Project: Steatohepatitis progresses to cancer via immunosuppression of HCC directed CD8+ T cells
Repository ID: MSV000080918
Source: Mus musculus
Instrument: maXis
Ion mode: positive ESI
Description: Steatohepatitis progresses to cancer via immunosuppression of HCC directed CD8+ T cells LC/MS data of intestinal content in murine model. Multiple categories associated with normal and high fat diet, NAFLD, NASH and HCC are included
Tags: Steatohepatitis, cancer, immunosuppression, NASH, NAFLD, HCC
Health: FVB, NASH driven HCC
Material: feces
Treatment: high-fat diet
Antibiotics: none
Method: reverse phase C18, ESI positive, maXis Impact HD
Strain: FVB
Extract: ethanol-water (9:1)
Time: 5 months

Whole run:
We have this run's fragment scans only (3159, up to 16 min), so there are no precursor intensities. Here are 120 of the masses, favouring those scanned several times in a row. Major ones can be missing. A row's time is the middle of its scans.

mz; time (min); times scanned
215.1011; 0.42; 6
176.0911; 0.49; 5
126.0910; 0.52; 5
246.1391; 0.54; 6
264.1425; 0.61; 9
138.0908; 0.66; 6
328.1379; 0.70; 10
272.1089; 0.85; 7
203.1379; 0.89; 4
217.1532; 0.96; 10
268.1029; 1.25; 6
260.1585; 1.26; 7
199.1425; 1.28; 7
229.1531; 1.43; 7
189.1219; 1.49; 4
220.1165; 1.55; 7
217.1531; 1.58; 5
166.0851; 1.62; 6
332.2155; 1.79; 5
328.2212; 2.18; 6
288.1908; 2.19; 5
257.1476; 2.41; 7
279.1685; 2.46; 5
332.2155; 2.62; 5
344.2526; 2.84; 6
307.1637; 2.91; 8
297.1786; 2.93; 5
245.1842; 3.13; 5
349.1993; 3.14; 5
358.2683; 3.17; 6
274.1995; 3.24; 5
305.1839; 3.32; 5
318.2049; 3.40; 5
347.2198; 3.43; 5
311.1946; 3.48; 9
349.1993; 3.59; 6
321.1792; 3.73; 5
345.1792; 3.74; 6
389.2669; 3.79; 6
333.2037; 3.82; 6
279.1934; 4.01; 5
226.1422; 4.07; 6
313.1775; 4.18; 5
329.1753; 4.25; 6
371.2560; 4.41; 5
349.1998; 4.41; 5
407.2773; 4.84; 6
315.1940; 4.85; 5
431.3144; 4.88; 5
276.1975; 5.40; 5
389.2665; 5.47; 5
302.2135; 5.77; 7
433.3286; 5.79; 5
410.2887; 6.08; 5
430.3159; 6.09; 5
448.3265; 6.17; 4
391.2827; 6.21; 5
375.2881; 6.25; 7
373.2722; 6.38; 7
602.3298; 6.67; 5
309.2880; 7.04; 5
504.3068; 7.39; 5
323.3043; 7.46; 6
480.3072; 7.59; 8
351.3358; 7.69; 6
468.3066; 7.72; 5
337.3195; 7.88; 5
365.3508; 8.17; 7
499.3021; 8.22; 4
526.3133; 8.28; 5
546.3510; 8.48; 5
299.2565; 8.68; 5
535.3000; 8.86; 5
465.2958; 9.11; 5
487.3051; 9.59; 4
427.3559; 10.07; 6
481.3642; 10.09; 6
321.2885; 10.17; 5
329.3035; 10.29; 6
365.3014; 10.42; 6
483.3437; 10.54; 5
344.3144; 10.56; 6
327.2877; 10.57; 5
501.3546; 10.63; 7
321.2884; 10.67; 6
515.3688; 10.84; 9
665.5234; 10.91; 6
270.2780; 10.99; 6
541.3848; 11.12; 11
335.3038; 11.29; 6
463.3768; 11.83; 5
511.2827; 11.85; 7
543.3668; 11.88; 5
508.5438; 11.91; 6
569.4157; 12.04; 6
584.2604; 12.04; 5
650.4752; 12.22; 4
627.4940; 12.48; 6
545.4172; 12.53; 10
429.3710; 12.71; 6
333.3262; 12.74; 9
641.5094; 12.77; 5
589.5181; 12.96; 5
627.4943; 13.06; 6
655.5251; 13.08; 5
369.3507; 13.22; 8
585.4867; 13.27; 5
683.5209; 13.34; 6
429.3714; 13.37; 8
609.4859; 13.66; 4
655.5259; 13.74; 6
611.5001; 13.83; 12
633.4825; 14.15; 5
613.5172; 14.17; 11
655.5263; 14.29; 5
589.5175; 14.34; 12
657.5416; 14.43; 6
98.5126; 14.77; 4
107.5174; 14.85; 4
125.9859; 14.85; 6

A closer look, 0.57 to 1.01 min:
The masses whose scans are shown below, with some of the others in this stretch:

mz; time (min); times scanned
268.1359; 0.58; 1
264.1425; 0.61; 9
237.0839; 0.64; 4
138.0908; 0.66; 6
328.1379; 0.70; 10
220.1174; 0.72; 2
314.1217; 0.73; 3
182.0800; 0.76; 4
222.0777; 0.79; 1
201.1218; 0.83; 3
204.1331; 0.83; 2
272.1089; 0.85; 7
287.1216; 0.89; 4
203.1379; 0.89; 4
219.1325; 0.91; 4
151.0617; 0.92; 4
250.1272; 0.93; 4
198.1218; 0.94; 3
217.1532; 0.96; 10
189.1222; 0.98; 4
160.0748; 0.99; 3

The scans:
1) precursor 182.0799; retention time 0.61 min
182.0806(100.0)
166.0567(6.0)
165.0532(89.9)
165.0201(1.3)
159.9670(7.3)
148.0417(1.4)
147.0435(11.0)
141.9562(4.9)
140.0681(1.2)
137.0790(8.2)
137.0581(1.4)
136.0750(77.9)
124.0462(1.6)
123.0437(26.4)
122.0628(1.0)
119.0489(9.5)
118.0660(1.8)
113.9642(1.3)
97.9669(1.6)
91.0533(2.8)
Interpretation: [M+H]+, C9H11NO3, NC(Cc1ccc(O)cc1)C(=O)O, Tyrosine [level 2]. Belongs to Organic acids and derivatives / Carboxylic acids and derivatives.
Peak assignments:
- 182.0806 precursor
- 165.0532 C9H9O3+ (loss of NH3)
- 147.0435 C9H7O2+ (loss of H2O + NH3)
- 136.0750 C8H10NO+ (loss of CH2O2)
- 123.0437 C7H7O2+ (loss of C2H5NO)
- 119.0489 C8H7O+ (loss of CH5NO2)
- 91.0533 C7H7+ (loss of C2H5NO3)

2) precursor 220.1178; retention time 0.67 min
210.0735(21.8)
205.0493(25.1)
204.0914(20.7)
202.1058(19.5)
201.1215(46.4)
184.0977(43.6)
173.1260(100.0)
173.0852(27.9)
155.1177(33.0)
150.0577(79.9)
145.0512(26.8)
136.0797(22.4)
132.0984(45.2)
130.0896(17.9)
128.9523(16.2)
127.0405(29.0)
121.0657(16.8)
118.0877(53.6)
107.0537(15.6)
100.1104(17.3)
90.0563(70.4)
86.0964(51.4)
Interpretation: Ion formula probably C9H18NO5+. A better scan would help confirm this.

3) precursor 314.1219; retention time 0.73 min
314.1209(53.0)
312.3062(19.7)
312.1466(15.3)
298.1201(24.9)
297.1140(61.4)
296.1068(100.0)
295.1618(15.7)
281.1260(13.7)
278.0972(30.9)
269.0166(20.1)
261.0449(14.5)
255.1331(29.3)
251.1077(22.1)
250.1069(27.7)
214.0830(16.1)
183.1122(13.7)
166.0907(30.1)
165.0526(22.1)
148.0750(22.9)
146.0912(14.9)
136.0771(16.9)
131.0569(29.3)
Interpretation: Ion formula probably C14H20NO7+. A better scan would help confirm this. Some main peaks are unassigned, so the spectrum may be mixed.

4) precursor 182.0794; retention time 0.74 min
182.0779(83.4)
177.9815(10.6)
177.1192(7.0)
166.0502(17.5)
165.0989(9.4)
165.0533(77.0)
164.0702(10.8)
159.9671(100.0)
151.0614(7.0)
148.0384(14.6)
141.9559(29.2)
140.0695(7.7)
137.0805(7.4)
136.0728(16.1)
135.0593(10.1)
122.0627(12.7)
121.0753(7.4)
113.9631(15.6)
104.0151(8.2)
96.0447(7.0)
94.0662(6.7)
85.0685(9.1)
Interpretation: Losses from the precursor: NH3 to 165.0533, H2O to 164.0702. Formula: undetermined. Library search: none.

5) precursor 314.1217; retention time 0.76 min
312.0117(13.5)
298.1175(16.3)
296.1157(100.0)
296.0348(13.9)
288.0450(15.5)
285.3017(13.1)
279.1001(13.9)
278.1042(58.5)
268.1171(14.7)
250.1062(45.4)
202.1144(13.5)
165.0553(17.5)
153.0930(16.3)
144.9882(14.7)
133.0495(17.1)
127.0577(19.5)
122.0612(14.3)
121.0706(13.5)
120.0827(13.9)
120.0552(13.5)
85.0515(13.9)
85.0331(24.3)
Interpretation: Ion formula probably C14H20NO7+.

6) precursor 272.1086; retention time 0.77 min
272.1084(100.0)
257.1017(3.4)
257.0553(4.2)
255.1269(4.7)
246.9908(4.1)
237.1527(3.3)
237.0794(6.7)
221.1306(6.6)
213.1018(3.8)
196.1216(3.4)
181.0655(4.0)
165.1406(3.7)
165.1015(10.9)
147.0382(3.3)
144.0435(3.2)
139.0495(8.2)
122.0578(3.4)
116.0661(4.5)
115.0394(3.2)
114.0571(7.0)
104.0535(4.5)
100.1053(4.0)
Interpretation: Ion formula C10H19NNaO6+; adduct and structure open. Another ion of the same compound would help confirm this.

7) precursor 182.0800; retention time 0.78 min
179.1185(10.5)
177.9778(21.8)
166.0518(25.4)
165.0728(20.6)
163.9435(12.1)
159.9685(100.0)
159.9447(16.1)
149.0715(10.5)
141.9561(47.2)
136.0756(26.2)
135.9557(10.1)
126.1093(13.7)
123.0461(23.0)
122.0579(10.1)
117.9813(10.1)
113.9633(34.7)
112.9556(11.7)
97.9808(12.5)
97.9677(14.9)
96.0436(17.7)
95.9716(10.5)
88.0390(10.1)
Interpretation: Losses from the precursor: CH2O2 to 136.0756. Small ions: 88.0390 C3H6NO2+. Formula: undetermined. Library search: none.

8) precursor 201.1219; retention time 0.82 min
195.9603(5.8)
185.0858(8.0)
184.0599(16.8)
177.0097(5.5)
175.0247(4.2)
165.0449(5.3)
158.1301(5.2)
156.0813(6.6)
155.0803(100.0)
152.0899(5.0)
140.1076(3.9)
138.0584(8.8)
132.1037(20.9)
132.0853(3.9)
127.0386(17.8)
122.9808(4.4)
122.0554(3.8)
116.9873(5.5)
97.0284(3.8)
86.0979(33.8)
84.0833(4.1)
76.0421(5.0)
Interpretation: C9H17N2O3+; most likely C9H16N2O3 as [M+H]+. No structure assigned.
Peak assignments:
- 155.0803 C7H11N2O2+ (loss of C2H6O)
- 127.0386 C6H7O3+ (loss of C3H10N2)

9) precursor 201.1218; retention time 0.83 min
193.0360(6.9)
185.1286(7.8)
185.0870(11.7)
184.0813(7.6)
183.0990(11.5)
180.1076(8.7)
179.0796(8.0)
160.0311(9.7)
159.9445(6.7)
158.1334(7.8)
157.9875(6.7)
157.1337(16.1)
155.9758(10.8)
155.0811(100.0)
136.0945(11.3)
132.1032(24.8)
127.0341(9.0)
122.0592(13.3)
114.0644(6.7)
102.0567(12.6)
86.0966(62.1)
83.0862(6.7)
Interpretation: Ion formula probably C9H17N2O3+.
Peak assignments:
- 157.1337 C8H17N2O+ (loss of CO2)
- 155.0811 C7H11N2O2+ (loss of C2H6O)
- 122.0592 C7H8NO+
- 86.0966 C5H12N+
- 83.0862 C6H11+

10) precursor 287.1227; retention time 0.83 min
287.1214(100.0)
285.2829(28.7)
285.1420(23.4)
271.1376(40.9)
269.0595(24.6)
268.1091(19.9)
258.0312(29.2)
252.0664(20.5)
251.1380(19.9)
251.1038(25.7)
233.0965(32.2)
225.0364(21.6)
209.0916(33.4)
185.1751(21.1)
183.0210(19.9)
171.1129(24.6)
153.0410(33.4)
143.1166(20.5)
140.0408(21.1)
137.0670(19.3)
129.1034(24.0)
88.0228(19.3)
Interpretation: Ion formula probably C12H19N2O6+. Another ion of the same compound would help confirm this.

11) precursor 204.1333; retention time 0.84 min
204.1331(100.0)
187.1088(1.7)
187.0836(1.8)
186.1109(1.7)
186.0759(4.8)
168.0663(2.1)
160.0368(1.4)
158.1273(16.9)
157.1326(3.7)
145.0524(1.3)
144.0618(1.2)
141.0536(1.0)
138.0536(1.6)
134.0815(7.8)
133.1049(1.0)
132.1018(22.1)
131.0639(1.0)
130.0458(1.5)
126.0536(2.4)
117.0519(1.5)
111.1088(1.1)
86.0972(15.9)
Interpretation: C8H18N3O3+; most likely C8H17N3O3 as [M+H]+. No structure assigned. Class: Carboxylic acids and derivatives.
Chance of each structure for C8H17N3O3 [M+H]+:
- 0.11 CC(C)CC(NC(=O)CNN)C(=O)O (in silico)
- 0.07 CCC(C)C(NC(=O)CNN)C(=O)O (in silico)
- 0.82 not listed
Peak assignments:
- 204.1331 precursor
- 158.1273 C7H16N3O+ (loss of CH2O2)
- 134.0815 C5H12NO3+ (loss of C3H6N2)
- 132.1018 C6H14NO2+ (loss of C2H4N2O)
- 126.0536 C6H8NO2+
- 86.0972 C5H12N+

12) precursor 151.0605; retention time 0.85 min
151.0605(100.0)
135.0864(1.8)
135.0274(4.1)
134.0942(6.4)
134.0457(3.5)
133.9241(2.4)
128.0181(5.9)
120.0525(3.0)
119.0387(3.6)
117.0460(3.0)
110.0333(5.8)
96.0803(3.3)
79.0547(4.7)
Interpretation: Ion formula probably C6H7N4O+. This spectrum alone may not be enough to confirm it.

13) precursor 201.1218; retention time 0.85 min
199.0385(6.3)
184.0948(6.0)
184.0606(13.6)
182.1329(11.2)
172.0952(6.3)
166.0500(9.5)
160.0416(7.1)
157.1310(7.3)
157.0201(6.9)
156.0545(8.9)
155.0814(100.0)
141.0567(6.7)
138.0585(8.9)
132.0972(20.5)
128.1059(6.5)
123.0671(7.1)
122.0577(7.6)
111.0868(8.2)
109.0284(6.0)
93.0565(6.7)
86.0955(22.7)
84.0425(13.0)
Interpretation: Ion formula probably C9H17N2O3+.
Peak assignments:
- 184.0948 C9H14NO3+ (loss of NH3)
- 172.0952 C8H14NO3+ (loss of CH3N)
- 155.0814 C7H11N2O2+ (loss of C2H6O)
- 128.1059 C7H14NO+ (loss of C2H3NO2)
- 109.0284 C6H5O2+
- 86.0955 C5H12N+

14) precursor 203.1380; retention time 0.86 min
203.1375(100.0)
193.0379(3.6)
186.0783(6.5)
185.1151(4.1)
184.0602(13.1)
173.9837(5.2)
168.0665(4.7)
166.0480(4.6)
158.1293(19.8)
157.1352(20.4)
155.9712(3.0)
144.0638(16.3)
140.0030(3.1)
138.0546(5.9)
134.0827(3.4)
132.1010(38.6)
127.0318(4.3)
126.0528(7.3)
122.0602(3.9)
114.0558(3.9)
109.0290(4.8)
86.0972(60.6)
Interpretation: C9H19N2O3+; most likely C9H18N2O3 as [M+H]+. No structure assigned. Class: Carboxylic acids and derivatives.
Chance of each structure for C9H18N2O3 [M+H]+:
- 0.34 Ala-Leu, CC(C)CC(NC(=O)C(C)N)C(=O)O
- 0.27 Ala-Ile, CCC(C)C(NC(=O)C(C)N)C(=O)O
- 0.04 2-(3-aminopropanoylamino)-3-methylpentanoic acid, CCC(C)C(NC(=O)CCN)C(=O)O
- 0.35 not listed
Peak assignments:
- 203.1375 precursor
- 144.0638 C6H10NO3+ (loss of C3H9N)
- 132.1010 C6H14NO2+ (loss of C3H5NO)
- 122.0602 C7H8NO+
- 114.0558 C5H8NO2+ (loss of C4H11NO)
- 109.0290 C6H5O2+
- 86.0972 C5H12N+

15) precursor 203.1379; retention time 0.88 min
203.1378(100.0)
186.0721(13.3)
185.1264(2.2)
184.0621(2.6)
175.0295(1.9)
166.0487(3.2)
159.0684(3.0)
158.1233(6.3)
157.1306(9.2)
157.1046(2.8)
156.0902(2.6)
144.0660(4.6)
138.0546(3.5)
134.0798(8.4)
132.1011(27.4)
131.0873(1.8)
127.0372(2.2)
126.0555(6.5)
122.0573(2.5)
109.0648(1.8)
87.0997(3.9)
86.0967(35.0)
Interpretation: C9H19N2O3+; most likely C9H18N2O3 as [M+H]+. No structure assigned. Class: Carboxylic acids and derivatives.
Chance of each structure for C9H18N2O3 [M+H]+:
- 0.18 Ala-Ile, CCC(C)C(NC(=O)C(C)N)C(=O)O
- 0.18 Ala-Leu, CC(C)CC(NC(=O)C(C)N)C(=O)O
- 0.14 H-Beta-Ala-Leu-OH, CC(C)CC(NC(=O)CCN)C(=O)O
- 0.50 not listed
Peak assignments:
- 203.1378 precursor
- 185.1264 C9H17N2O2+ (loss of H2O)
- 144.0660 C6H10NO3+ (loss of C3H9N)
- 134.0798 C5H12NO3+ (loss of C4H7N)
- 132.1011 C6H14NO2+ (loss of C3H5NO)
- 126.0555 C6H8NO2+
- 109.0648 C7H9O+
- 86.0967 C5H12N+

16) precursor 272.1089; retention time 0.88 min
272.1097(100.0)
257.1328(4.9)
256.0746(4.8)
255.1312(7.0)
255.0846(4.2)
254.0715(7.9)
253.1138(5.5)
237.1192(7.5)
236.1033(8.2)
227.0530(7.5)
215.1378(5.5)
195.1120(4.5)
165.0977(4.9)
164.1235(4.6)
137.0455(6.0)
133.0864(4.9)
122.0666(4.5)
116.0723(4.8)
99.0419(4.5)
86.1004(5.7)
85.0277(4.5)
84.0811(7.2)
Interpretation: Ion formula C10H19NNaO6+; adduct and structure open. Another ion of the same compound would help confirm this.

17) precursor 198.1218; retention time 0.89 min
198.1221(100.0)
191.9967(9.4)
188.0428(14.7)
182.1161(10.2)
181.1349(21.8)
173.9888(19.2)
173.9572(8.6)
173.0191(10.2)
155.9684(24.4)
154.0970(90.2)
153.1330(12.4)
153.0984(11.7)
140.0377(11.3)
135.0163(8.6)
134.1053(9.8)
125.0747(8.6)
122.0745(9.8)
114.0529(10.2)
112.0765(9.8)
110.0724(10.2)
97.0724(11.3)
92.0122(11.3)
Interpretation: Losses from the precursor: CH2O2 + H2O to 134.1053. Formula: undetermined. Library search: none.

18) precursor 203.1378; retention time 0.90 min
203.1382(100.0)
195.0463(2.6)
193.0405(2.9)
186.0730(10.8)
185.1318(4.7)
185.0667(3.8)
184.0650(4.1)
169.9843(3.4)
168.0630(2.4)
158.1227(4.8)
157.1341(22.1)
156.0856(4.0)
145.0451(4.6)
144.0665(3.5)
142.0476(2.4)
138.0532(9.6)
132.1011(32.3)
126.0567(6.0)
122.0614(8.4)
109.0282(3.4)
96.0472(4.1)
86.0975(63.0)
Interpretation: C9H19N2O3+; most likely C9H18N2O3 as [M+H]+. No structure assigned.

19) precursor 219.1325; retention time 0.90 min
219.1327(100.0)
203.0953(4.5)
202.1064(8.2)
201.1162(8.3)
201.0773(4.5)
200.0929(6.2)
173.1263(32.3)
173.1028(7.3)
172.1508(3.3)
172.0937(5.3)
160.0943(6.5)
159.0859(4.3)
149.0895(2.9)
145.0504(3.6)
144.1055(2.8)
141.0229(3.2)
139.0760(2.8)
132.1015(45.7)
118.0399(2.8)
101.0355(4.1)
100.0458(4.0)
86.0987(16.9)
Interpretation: C9H19N2O4+; most likely C9H18N2O4 as [M+H]+. No structure assigned.

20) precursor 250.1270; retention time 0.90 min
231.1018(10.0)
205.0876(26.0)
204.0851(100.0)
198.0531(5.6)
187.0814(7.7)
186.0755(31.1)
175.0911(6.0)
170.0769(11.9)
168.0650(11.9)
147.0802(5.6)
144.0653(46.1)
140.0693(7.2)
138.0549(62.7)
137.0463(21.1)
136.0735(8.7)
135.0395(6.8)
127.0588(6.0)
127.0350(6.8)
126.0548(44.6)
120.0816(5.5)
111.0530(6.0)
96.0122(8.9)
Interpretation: Tentatively CCOC1OC(CO)C(O)C(O)C1NC(C)=O (C10H19NO6, [M+H]+). Class: Organooxygen compounds.
Chance of each structure for C10H19NO6 [M+H]+:
- 0.58 CCOC1OC(CO)C(O)C(O)C1NC(C)=O
- 0.42 not listed
Peak assignments:
- 204.0851 C8H14NO5+ (loss of C2H6O)
- 186.0755 C8H12NO4+
- 168.0650 C8H10NO3+
- 144.0653 C6H10NO3+
- 140.0693 C7H10NO2+
- 138.0549 C7H8NO2+
- 126.0548 C6H8NO2+
- 120.0816 C8H10N+

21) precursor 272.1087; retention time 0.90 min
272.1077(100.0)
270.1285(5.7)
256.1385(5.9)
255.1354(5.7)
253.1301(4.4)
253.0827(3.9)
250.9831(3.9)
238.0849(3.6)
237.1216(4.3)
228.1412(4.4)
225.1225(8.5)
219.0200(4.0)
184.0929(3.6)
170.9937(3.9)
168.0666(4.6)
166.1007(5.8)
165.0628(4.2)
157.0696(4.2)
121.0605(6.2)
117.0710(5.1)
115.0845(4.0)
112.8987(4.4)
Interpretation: Comes out with scan 20, and the two masses fit one molecule, C10H19NO6, as [M+H]+ there and [M+Na]+ here. That would make the ion C10H19NNaO6+.

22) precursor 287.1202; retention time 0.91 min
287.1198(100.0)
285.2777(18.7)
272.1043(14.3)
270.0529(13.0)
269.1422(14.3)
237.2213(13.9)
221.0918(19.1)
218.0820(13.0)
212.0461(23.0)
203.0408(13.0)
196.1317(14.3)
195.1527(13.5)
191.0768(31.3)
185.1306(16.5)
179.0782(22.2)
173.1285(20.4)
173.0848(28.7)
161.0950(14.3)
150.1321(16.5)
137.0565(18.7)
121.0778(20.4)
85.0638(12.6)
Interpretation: Ion formula probably C10H20N2NaO6+. Another ion of the same compound would help confirm this.

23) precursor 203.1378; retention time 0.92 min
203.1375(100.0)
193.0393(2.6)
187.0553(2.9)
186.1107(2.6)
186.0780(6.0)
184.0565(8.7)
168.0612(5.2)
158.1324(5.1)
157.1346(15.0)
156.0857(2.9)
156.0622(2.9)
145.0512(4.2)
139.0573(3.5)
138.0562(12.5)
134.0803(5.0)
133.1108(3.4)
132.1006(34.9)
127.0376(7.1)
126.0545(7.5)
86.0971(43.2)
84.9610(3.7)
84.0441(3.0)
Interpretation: C9H19N2O3+; most likely C9H18N2O3 as [M+H]+. No structure assigned. Class: Carboxylic acids and derivatives.
Chance of each structure for C9H18N2O3 [M+H]+:
- 0.25 Ala-Leu, CC(C)CC(NC(=O)C(C)N)C(=O)O
- 0.22 Ala-Ile, CCC(C)C(NC(=O)C(C)N)C(=O)O
- 0.06 H-Beta-Ala-Leu-OH, CC(C)CC(NC(=O)CCN)C(=O)O
- 0.47 not listed
Peak assignments:
- 203.1375 precursor
- 186.1107 C9H16NO3+ (loss of NH3)
- 134.0803 C5H12NO3+ (loss of C4H7N)
- 132.1006 C6H14NO2+ (loss of C3H5NO)
- 126.0545 C6H8NO2+
- 86.0971 C5H12N+
- 84.0441 C4H6NO+

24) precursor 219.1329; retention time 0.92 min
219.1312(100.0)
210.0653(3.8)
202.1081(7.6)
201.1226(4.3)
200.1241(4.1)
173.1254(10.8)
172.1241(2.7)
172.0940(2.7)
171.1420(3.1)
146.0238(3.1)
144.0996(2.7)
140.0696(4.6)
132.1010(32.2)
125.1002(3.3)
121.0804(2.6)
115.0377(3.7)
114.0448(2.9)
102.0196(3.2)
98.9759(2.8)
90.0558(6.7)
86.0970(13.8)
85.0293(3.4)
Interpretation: C9H19N2O4+; most likely C9H18N2O4 as [M+H]+. No structure assigned. Class: Carboxylic acids and derivatives.
Chance of each structure for C9H18N2O4 [M+H]+:
- 0.15 Serylleucine, CC(C)CC(NC(=O)C(N)CO)C(=O)O
- 0.05 Ser-Ile, CCC(C)C(NC(=O)C(N)CO)C(=O)O
- 0.80 not listed
Peak assignments:
- 219.1312 precursor
- 202.1081 C9H16NO4+ (loss of NH3)
- 201.1226 C9H17N2O3+ (loss of H2O)
- 140.0696 C7H10NO2+
- 132.1010 C6H14NO2+ (loss of C3H5NO2)
- 115.0377 C5H7O3+
- 90.0558 C3H8NO2+
- 86.0970 C5H12N+
- 85.0293 C4H5O2+

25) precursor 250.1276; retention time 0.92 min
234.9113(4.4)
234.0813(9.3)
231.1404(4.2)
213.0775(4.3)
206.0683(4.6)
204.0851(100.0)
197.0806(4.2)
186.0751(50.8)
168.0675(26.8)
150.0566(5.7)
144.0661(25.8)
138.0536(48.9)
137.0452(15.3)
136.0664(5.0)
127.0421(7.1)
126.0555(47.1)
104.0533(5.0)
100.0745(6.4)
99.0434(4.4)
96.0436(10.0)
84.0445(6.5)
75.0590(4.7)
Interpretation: Tentatively CCOC1OC(CO)C(O)C(O)C1NC(C)=O (C10H19NO6, [M+H]+). Class: Organooxygen compounds.
Chance of each structure for C10H19NO6 [M+H]+:
- 0.58 CCOC1OC(CO)C(O)C(O)C1NC(C)=O
- 0.42 not listed
Peak assignments:
- 204.0851 C8H14NO5+ (loss of C2H6O)
- 197.0806 C10H13O4+ (loss of 2 H2O + NH3)
- 186.0751 C8H12NO4+
- 144.0661 C6H10NO3+
- 138.0536 C7H8NO2+
- 137.0452 C4H9O5+
- 126.0555 C6H8NO2+
- 100.0745 C5H10NO+
- 99.0434 C5H7O2+
- 96.0436 C5H6NO+
- 84.0445 C4H6NO+

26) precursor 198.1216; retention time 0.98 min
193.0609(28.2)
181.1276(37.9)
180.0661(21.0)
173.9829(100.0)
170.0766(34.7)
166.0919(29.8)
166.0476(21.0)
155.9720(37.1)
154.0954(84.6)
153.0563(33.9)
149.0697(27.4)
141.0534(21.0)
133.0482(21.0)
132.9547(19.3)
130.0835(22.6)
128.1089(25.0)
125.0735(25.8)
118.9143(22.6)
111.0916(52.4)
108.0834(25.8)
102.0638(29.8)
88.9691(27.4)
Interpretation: Formula: undetermined. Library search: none.

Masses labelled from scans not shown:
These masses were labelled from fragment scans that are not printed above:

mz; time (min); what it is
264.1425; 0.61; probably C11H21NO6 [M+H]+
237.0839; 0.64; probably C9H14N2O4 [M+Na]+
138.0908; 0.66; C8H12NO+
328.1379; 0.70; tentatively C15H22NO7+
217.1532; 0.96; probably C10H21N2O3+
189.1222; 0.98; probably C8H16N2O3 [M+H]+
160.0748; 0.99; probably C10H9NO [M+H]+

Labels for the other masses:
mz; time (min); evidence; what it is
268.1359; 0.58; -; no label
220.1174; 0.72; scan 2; tentatively C9H18NO5+
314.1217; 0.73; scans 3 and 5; tentatively C14H20NO7+ (the spectrum may be mixed)
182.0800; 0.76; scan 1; putatively Tyrosine, C9H11NO3 [M+H]+
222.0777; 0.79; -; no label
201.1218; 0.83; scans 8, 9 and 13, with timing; probably [M+H-H2O]+ of the molecule that gives 219.1325 (C9H18N2O4)
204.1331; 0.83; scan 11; probably C8H17N3O3 [M+H]+
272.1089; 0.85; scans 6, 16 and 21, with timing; probably [M+Na]+ of the molecule that gives 250.1272 (tentatively CCOC1OC(CO)C(O)C(O)C1NC(C)=O)
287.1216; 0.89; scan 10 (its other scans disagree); tentatively C12H19N2O6+
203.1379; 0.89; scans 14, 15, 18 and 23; probably C9H18N2O3 [M+H]+
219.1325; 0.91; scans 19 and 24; probably C9H18N2O4 [M+H]+
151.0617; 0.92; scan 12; tentatively C6H7N4O+
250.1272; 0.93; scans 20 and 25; tentatively CCOC1OC(CO)C(O)C(O)C1NC(C)=O, C10H19NO6 [M+H]+
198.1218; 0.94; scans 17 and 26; no label

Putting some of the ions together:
- At 0.91 min, 2 masses probably come from one molecule, C9H18N2O4: 219.1325 [M+H]+ and 201.1218 [M+H-H2O]+.
- At 0.93 min, 2 masses probably come from one molecule, tentatively CCOC1OC(CO)C(O)C(O)C1NC(C)=O (C10H19NO6): 250.1272 [M+H]+ and 272.1089 [M+Na]+.